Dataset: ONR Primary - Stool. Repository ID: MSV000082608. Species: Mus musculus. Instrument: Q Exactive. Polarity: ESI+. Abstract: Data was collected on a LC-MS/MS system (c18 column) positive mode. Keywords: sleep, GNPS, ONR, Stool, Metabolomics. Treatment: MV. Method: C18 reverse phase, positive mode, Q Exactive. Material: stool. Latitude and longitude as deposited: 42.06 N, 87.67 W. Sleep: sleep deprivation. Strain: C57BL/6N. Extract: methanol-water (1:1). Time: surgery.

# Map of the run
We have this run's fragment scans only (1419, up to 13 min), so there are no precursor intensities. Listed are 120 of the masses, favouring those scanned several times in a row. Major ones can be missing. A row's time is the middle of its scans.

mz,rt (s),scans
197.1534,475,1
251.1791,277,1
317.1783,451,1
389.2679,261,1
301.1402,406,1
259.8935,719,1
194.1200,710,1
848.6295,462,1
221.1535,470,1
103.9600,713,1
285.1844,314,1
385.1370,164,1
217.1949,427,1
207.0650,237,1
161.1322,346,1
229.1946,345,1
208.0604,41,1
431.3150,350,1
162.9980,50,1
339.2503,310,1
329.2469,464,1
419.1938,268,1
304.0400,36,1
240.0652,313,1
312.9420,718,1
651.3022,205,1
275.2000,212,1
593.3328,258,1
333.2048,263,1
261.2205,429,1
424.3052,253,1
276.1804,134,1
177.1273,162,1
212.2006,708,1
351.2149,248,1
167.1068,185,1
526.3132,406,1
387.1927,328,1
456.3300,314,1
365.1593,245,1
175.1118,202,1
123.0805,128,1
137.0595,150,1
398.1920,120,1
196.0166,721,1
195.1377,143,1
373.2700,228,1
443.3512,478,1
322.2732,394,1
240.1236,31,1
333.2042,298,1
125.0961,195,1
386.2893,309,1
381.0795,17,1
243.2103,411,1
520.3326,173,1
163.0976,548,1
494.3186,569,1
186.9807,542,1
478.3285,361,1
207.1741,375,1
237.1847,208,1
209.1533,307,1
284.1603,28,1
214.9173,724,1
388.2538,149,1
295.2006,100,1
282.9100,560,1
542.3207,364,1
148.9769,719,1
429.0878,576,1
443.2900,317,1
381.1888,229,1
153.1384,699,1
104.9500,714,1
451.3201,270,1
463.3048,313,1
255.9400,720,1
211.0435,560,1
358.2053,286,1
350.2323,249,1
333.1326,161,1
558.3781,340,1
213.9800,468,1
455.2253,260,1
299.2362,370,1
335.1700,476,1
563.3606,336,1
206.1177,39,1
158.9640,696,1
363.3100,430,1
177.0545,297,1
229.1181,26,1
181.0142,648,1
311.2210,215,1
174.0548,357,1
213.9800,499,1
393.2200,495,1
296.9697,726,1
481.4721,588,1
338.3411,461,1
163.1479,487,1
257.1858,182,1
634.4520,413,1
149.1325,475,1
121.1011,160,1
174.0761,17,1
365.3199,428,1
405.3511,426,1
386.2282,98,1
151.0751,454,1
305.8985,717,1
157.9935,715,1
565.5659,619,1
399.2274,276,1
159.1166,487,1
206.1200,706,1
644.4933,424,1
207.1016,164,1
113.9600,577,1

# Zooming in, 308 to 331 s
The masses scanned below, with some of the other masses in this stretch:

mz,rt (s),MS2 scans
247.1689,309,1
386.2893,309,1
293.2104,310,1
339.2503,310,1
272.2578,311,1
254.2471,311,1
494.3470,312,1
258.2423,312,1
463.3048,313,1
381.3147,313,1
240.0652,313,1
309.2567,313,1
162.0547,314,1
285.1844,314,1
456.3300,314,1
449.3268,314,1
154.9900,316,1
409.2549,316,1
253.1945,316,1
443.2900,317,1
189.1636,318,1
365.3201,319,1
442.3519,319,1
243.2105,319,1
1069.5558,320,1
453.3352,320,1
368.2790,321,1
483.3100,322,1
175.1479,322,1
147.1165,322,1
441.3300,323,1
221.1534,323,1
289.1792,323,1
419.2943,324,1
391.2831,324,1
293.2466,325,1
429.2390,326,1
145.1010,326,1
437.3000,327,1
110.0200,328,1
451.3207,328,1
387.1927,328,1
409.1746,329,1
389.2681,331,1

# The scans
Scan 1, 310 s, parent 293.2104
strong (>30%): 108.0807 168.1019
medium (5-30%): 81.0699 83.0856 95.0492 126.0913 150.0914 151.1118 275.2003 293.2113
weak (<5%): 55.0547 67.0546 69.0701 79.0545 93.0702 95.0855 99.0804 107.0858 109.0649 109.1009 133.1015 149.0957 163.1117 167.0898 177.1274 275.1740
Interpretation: Composition C18H29O3+; not identified further. Much of the strong signal is not assigned to this ion.

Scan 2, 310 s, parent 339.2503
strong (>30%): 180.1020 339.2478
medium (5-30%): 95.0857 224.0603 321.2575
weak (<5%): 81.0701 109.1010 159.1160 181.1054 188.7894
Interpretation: Fragments with one fitting formula: 109.1010 C8H13+, 95.0857 C7H11+, 81.0701 C6H9+.

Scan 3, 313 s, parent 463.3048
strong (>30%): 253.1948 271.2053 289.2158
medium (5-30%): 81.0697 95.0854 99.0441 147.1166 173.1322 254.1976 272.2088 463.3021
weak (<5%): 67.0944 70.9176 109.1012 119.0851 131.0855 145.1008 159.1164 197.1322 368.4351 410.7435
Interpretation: Likely formula C27H42O6 ([M+H]+, ion C27H43O6+).
Peak formulas, by exact mass:
81.0697: C6H9+
95.0854: C7H11+
99.0441: C5H7O2+
147.1166: C11H15+
173.1322: C13H17+
253.1948: C19H25+
271.2053: C19H27O+ (C8H16O5 lost)
289.2158: C19H29O2+ (C8H14O4 lost)
463.3021: C27H43O6+ (precursor)

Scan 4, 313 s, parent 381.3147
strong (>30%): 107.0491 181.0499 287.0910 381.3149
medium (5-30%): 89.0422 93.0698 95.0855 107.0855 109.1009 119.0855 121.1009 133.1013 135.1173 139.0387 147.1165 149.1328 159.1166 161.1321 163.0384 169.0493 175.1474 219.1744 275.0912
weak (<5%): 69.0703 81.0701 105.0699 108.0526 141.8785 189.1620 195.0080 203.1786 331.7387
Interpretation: Ion formula probably C27H41O+.
Peak formulas, by exact mass:
81.0701: C6H9+
93.0698: C7H9+
95.0855: C7H11+
105.0699: C8H9+
107.0491: C7H7O+
107.0855: C8H11+
109.1009: C8H13+
119.0855: C9H11+
121.1009: C9H13+
133.1013: C10H13+
135.1173: C10H15+
147.1165: C11H15+
149.1328: C11H17+
159.1166: C12H15+
161.1321: C12H17+
175.1474: C13H19+
203.1786: C15H23+ (C12H18O lost)
219.1744: C15H23O+ (C12H18 lost)
381.3149: C27H41O+ (precursor)

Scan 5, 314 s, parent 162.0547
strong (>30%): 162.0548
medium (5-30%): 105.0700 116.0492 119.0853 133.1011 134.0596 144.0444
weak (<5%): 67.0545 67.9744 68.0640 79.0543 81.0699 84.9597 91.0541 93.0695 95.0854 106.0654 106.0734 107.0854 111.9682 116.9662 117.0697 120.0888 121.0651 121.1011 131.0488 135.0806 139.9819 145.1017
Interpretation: Likely formula C9H7NO2 ([M+H]+, ion C9H8NO2+).

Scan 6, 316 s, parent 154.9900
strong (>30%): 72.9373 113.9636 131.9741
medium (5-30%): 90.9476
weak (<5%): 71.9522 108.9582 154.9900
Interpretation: Likely inorganic or metal-containing ion.

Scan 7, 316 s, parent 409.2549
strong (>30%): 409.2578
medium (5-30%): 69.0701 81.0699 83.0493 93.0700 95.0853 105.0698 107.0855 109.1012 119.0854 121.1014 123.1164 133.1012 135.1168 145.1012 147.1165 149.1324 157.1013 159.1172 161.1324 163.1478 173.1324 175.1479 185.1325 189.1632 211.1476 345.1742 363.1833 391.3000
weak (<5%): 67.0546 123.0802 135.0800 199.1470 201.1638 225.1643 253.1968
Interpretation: Ion formula probably C21H38NaO6+. A better scan would help confirm this.
Peak formulas, by exact mass:
67.0546: C5H7+
69.0701: C5H9+
81.0699: C6H9+
83.0493: C5H7O+
93.0700: C7H9+
95.0853: C7H11+
105.0698: C8H9+
107.0855: C8H11+
109.1012: C8H13+
119.0854: C9H11+
121.1014: C9H13+
123.0802: C8H11O+
123.1164: C9H15+
133.1012: C10H13+
135.0800: C9H11O+
135.1168: C10H15+
145.1012: C11H13+
147.1165: C11H15+
149.1324: C11H17+
157.1013: C12H13+
159.1172: C12H15+
161.1324: C12H17+
163.1478: C12H19+
173.1324: C13H17+
175.1479: C13H19+
185.1325: C14H17+
189.1632: C14H21+
201.1638: C15H21+
211.1476: C16H19+
409.2578: C21H38NaO6+ (precursor)

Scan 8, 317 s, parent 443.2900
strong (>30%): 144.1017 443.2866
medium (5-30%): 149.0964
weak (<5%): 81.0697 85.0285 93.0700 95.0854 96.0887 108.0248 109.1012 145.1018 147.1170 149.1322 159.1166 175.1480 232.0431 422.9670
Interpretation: Ranked ion formulas (unconfirmed): C26H39N2O4+, score 0.66. The first would be C26H38N2O4 as [M+H]+. Under C26H39N2O4+: assigned product ions: 175.1480 C13H19+, 159.1166 C12H15+, 149.1322 C11H17+, 149.0964 C10H13O+, 147.1170 C11H15+, 145.1018 C11H13+, 144.1017 C7H14NO2+, 109.1012 C8H13+, 95.0854 C7H11+, 93.0700 C7H9+, 85.0285 C4H5O2+, 81.0697 C6H9+.

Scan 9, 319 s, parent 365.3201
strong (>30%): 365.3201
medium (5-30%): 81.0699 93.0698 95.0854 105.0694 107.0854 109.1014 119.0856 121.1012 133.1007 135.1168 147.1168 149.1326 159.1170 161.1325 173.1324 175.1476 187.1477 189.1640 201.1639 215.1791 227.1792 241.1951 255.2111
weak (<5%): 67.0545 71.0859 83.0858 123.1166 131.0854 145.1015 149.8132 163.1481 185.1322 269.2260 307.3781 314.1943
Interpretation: Ion formula probably C27H41+.
Peak formulas, by exact mass:
67.0545: C5H7+
71.0859: C5H11+
81.0699: C6H9+
83.0858: C6H11+
93.0698: C7H9+
95.0854: C7H11+
105.0694: C8H9+
107.0854: C8H11+
109.1014: C8H13+
119.0856: C9H11+
121.1012: C9H13+
123.1166: C9H15+
131.0854: C10H11+
133.1007: C10H13+
135.1168: C10H15+
145.1015: C11H13+
147.1168: C11H15+
149.1326: C11H17+
159.1170: C12H15+
161.1325: C12H17+
163.1481: C12H19+
173.1324: C13H17+ (C14H24 lost)
175.1476: C13H19+ (C14H22 lost)
185.1322: C14H17+ (C13H24 lost)
187.1477: C14H19+ (C13H22 lost)
189.1640: C14H21+ (C13H20 lost)
201.1639: C15H21+ (C12H20 lost)
215.1791: C16H23+ (C11H18 lost)
227.1792: C17H23+ (C10H18 lost)
241.1951: C18H25+ (C9H16 lost)
255.2111: C19H27+ (C8H14 lost)
269.2260: C20H29+ (C7H12 lost)
365.3201: C27H41+ (precursor)

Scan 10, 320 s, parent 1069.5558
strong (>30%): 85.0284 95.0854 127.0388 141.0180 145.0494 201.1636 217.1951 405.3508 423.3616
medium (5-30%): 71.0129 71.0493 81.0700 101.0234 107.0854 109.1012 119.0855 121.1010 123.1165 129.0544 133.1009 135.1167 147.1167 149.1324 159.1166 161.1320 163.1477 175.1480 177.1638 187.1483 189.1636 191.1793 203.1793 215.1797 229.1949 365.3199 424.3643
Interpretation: [M+H]+ of C54H84O21; probably Soyasaponin bg, CC1=C(O)C(=O)CC(OC2CC(C)(C)CC3C4=CCC5C6(C)CCC(OC7OC(C(=O)O)C(O)C(O)C7OC7OC(CO)C(O)C(O)C7OC7OC(C)C(O)C(O)C7O)C(C)(CO)C6CCC5(C)C4(C)CCC23C)O1 or a near isomer.
Possible structures (probability):
Soyasaponin bg, CC1=C(O)C(=O)CC(OC2CC(C)(C)CC3C4=CCC5C6(C)CCC(OC7OC(C(=O)O)C(O)C(O)C7OC7OC(CO)C(O)C(O)C7OC7OC(C)C(O)C(O)C7O)C(C)(CO)C6CCC5(C)C4(C)CCC23C)O1 as [M+H]+, p=0.21
Primulic acid, CC1OC(OC2C(OC3CCC4(C)C(CCC5(C)C4CC=C4C6CC(C)(C)CCC6(CO)C(O)CC45C)C3(C)C)OC(C(=O)O)C(OC3OC(COC4OC(CO)C(O)C(O)C4O)C(O)C(O)C3O)C2O)C(O)C(O)C1O as [M+H-2H2O]+, p=0.03
none of these, p=0.76
Peak formulas, by exact mass:
71.0129: C3H3O2+
71.0493: C4H7O+
81.0700: C6H9+
85.0284: C4H5O2+
95.0854: C7H11+
101.0234: C4H5O3+
107.0854: C8H11+
109.1012: C8H13+
119.0855: C9H11+
121.1010: C9H13+
123.1165: C9H15+
127.0388: C6H7O3+
129.0544: C6H9O3+
133.1009: C10H13+
135.1167: C10H15+
141.0180: C6H5O4+
145.0494: C6H9O4+
147.1167: C11H15+
149.1324: C11H17+
159.1166: C12H15+
161.1320: C12H17+
163.1477: C12H19+
175.1480: C13H19+
177.1638: C13H21+
187.1483: C14H19+
189.1636: C14H21+
191.1793: C14H23+
201.1636: C15H21+
203.1793: C15H23+
215.1797: C16H23+
217.1951: C16H25+
229.1949: C17H25+
365.3199: C27H41+
405.3508: C30H45+
423.3616: C30H47O+

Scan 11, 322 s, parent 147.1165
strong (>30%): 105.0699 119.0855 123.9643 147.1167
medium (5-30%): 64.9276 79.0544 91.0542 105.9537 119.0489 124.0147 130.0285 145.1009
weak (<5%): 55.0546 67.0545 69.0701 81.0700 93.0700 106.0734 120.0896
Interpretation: Ion formula probably C11H15+.
Peak formulas, by exact mass:
79.0544: C6H7+ (C5H8 lost)
91.0542: C7H7+ (C4H8 lost)
105.0699: C8H9+ (C3H6 lost)
119.0855: C9H11+ (C2H4 lost)
147.1167: C11H15+ (precursor)

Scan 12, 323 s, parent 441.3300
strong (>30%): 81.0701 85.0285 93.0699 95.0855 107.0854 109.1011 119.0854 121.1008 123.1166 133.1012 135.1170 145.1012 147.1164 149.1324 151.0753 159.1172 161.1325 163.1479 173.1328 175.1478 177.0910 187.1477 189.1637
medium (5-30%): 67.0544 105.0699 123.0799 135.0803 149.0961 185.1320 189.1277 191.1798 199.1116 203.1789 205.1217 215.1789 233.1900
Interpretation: Fragments with one fitting formula: 173.1328 C13H17+, 163.1479 C12H19+, 161.1325 C12H17+, 159.1172 C12H15+, 149.1324 C11H17+, 149.0961 C10H13O+, 147.1164 C11H15+, 145.1012 C11H13+, 135.1170 C10H15+, 135.0803 C9H11O+, 133.1012 C10H13+, 123.1166 C9H15+, 121.1008 C9H13+, 119.0854 C9H11+, 109.1011 C8H13+, 107.0854 C8H11+, 105.0699 C8H9+, 95.0855 C7H11+, 93.0699 C7H9+, 85.0285 C4H5O2+, 81.0701 C6H9+, 67.0544 C5H7+. Ranked ion formulas (unconfirmed): C24H45N2O5+, score 0.22.

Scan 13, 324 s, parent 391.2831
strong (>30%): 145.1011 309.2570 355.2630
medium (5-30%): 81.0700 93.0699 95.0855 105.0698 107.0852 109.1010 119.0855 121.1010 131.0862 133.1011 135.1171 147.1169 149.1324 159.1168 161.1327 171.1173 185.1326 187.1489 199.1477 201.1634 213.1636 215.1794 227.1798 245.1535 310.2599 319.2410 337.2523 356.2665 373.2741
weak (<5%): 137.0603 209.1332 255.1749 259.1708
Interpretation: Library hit: 12-Ketolithocholic acid; C24H38O4; [M+H]+; CC(CCC(=O)O)C1CCC2C3CCC4CC(O)CCC4(C)C3CC(=O)C12C.
Peak formulas, by exact mass:
81.0700: C6H9+
93.0699: C7H9+
95.0855: C7H11+
105.0698: C8H9+
107.0852: C8H11+
109.1010: C8H13+
119.0855: C9H11+
121.1010: C9H13+
131.0862: C10H11+
133.1011: C10H13+
135.1171: C10H15+
145.1011: C11H13+
147.1169: C11H15+
149.1324: C11H17+
159.1168: C12H15+
161.1327: C12H17+
171.1173: C13H15+
185.1326: C14H17+
187.1489: C14H19+
199.1477: C15H19+ (C9H20O4 lost)
201.1634: C15H21+ (C9H18O4 lost)
209.1332: C16H17+
213.1636: C16H21+ (C8H18O4 lost)
215.1794: C16H23+ (C8H16O4 lost)
227.1798: C17H23+ (C7H16O4 lost)
245.1535: C16H21O2+ (C8H18O2 lost)
309.2570: C23H33+
319.2410: C24H31+
337.2523: C24H33O+ (3 H2O lost)
355.2630: C24H35O2+ (2 H2O lost)
373.2741: C24H37O3+ (H2O lost)

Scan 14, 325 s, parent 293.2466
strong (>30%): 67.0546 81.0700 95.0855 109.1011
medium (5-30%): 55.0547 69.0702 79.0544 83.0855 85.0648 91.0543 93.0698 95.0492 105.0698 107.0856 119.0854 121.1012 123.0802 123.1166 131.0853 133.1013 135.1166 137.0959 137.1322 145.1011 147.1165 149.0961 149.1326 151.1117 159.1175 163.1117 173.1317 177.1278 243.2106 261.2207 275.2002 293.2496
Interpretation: Tentatively the lipid FA 18:3 methyl ester (C19H32O2, [M+H]+).
Peak formulas, by exact mass:
55.0547: C4H7+
67.0546: C5H7+
69.0702: C5H9+
79.0544: C6H7+
81.0700: C6H9+
83.0855: C6H11+
85.0648: C5H9O+
91.0543: C7H7+
93.0698: C7H9+
95.0492: C6H7O+ (C13H26O lost)
95.0855: C7H11+ (C12H22O2 lost)
105.0698: C8H9+ (C11H24O2 lost)
107.0856: C8H11+ (C11H22O2 lost)
109.1011: C8H13+ (C11H20O2 lost)
119.0854: C9H11+ (C10H22O2 lost)
121.1012: C9H13+ (C10H20O2 lost)
123.0802: C8H11O+ (C11H22O lost)
123.1166: C9H15+ (C10H18O2 lost)
131.0853: C10H11+
133.1013: C10H13+ (C9H20O2 lost)
135.1166: C10H15+ (C9H18O2 lost)
137.0959: C9H13O+ (C10H20O lost)
137.1322: C10H17+ (C9H16O2 lost)
145.1011: C11H13+
147.1165: C11H15+ (C8H18O2 lost)
149.0961: C10H13O+ (C9H20O lost)
149.1326: C11H17+ (C8H16O2 lost)
151.1117: C10H15O+ (C9H18O lost)
159.1175: C12H15+
163.1117: C11H15O+ (C8H18O lost)
177.1278: C12H17O+ (C7H16O lost)
243.2106: C18H27+
261.2207: C18H29O+ (CH4O lost)
293.2496: C19H33O2+ (precursor)

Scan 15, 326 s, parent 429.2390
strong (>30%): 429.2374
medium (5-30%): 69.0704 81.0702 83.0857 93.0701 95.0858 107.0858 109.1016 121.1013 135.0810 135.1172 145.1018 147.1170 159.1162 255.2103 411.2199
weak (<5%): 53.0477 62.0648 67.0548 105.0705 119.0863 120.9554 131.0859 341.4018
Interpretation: Appears at about the same time as scan 13, and the two masses fit one molecule, C24H38O4, as [M+H]+ there and [M+K]+ here. The ion is then C24H38KO4+.
Peak formulas, by exact mass:
67.0548: C5H7+
69.0704: C5H9+
81.0702: C6H9+
83.0857: C6H11+
93.0701: C7H9+
95.0858: C7H11+
105.0705: C8H9+
107.0858: C8H11+
109.1016: C8H13+
119.0863: C9H11+
121.1013: C9H13+
131.0859: C10H11+
135.0810: C9H11O+
135.1172: C10H15+
145.1018: C11H13+
147.1170: C11H15+
159.1162: C12H15+
255.2103: C19H27+ (C5H11KO4 lost)
429.2374: C24H38KO4+ (precursor)

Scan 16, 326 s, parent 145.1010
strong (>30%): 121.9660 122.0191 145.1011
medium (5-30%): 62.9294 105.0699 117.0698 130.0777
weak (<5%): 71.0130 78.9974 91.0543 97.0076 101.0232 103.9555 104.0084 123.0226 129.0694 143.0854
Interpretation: Ion formula probably C11H13+. Possibly formed in the source.

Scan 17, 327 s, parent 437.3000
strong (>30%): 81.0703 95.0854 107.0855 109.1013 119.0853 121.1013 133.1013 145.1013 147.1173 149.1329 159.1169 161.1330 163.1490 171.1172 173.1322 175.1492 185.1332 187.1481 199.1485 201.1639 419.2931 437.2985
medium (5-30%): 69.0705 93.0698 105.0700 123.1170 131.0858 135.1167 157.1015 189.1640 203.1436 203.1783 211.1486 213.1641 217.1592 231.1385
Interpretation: Fragments with one fitting formula: 173.1322 C13H17+, 171.1172 C13H15+, 161.1330 C12H17+, 159.1169 C12H15+, 157.1015 C12H13+, 149.1329 C11H17+, 147.1173 C11H15+, 145.1013 C11H13+, 135.1167 C10H15+, 133.1013 C10H13+, 131.0858 C10H11+, 123.1170 C9H15+, 121.1013 C9H13+, 119.0853 C9H11+, 109.1013 C8H13+, 107.0855 C8H11+, 105.0700 C8H9+, 95.0854 C7H11+, 93.0698 C7H9+, 81.0703 C6H9+, 69.0705 C5H9+.

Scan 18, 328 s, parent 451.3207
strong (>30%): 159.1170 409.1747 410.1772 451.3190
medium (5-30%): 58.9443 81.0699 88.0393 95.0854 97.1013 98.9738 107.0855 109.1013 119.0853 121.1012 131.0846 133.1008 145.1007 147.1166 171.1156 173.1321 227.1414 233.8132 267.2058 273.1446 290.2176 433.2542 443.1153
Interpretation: Composition C30H43O3+; not identified further. A better scan would help confirm this.

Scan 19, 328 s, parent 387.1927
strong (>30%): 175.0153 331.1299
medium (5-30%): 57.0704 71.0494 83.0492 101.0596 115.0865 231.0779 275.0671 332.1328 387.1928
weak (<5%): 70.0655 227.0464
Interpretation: Ion formula probably C21H27N2O5+.
Peak formulas, by exact mass:
57.0704: C4H9+
71.0494: C4H7O+
83.0492: C5H7O+
101.0596: C5H9O2+
115.0865: C5H11N2O+
275.0671: C13H11N2O5+ (C8H16 lost)
331.1299: C17H19N2O5+ (C4H8 lost)
387.1928: C21H27N2O5+ (precursor)

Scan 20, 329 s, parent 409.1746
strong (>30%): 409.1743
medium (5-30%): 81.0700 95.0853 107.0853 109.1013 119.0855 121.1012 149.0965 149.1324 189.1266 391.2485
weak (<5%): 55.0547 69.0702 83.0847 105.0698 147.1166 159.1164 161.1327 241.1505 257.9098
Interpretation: Ion formula probably C21H26N2NaO5+. This ion alone may not settle the call.
Peak formulas, by exact mass:
55.0547: C4H7+
69.0702: C5H9+
81.0700: C6H9+
83.0847: C6H11+
95.0853: C7H11+
105.0698: C8H9+
107.0853: C8H11+
109.1013: C8H13+
119.0855: C9H11+
121.1012: C9H13+
147.1166: C11H15+
149.0965: C10H13O+
149.1324: C11H17+
159.1164: C12H15+
161.1327: C12H17+
189.1266: C13H17O+
409.1743: C21H26N2NaO5+ (precursor)

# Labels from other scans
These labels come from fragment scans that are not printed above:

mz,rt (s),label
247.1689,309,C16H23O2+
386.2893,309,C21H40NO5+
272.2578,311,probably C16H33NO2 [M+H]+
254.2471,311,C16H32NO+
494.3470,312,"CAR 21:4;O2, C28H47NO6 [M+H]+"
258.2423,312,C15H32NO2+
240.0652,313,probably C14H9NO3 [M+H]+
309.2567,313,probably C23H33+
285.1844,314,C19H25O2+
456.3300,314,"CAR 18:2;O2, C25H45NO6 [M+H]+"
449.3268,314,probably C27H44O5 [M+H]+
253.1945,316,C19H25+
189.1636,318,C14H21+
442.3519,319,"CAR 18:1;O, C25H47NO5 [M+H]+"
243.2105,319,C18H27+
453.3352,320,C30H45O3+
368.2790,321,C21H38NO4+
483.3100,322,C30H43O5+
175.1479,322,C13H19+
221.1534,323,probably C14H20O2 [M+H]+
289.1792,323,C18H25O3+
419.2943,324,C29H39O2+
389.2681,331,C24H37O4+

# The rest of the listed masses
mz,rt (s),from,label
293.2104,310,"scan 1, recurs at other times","probably C18H29O3+ (the spectrum may be mixed) (perhaps background, or a peak's tail)"
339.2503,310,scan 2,unlabelled
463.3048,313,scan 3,probably C27H42O6 [M+H]+
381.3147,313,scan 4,tentatively C27H41O+
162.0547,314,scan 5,probably C9H7NO2 [M+H]+
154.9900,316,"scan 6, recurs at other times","probably an inorganic or metal-containing ion (perhaps background, or a peak's tail)"
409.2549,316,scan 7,tentatively C21H38NaO6+
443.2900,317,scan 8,unlabelled
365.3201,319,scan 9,tentatively C27H41+
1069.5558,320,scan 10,"likely Soyasaponin bg or an isomer, C54H84O21 [M+H]+"
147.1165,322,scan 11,tentatively C11H15+
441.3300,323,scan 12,unlabelled
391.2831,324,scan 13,"putatively 12-Ketolithocholic acid, C24H38O4 [M+H]+"
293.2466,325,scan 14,"tentatively FA 18:3 methyl ester, C19H32O2 [M+H]+"
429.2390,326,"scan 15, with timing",probably [M+K]+ of the molecule that gives 391.2831 (putatively 12-Ketolithocholic acid)
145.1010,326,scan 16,tentatively C11H13+
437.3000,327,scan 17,unlabelled
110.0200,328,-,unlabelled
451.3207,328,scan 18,probably C30H43O3+
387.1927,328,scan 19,tentatively C21H27N2O5+
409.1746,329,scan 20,tentatively C21H26N2NaO5+

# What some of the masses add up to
- At 324 s, 2 masses probably come from one molecule, putatively 12-Ketolithocholic acid (C24H38O4): 391.2831 [M+H]+ and 429.2390 [M+K]+.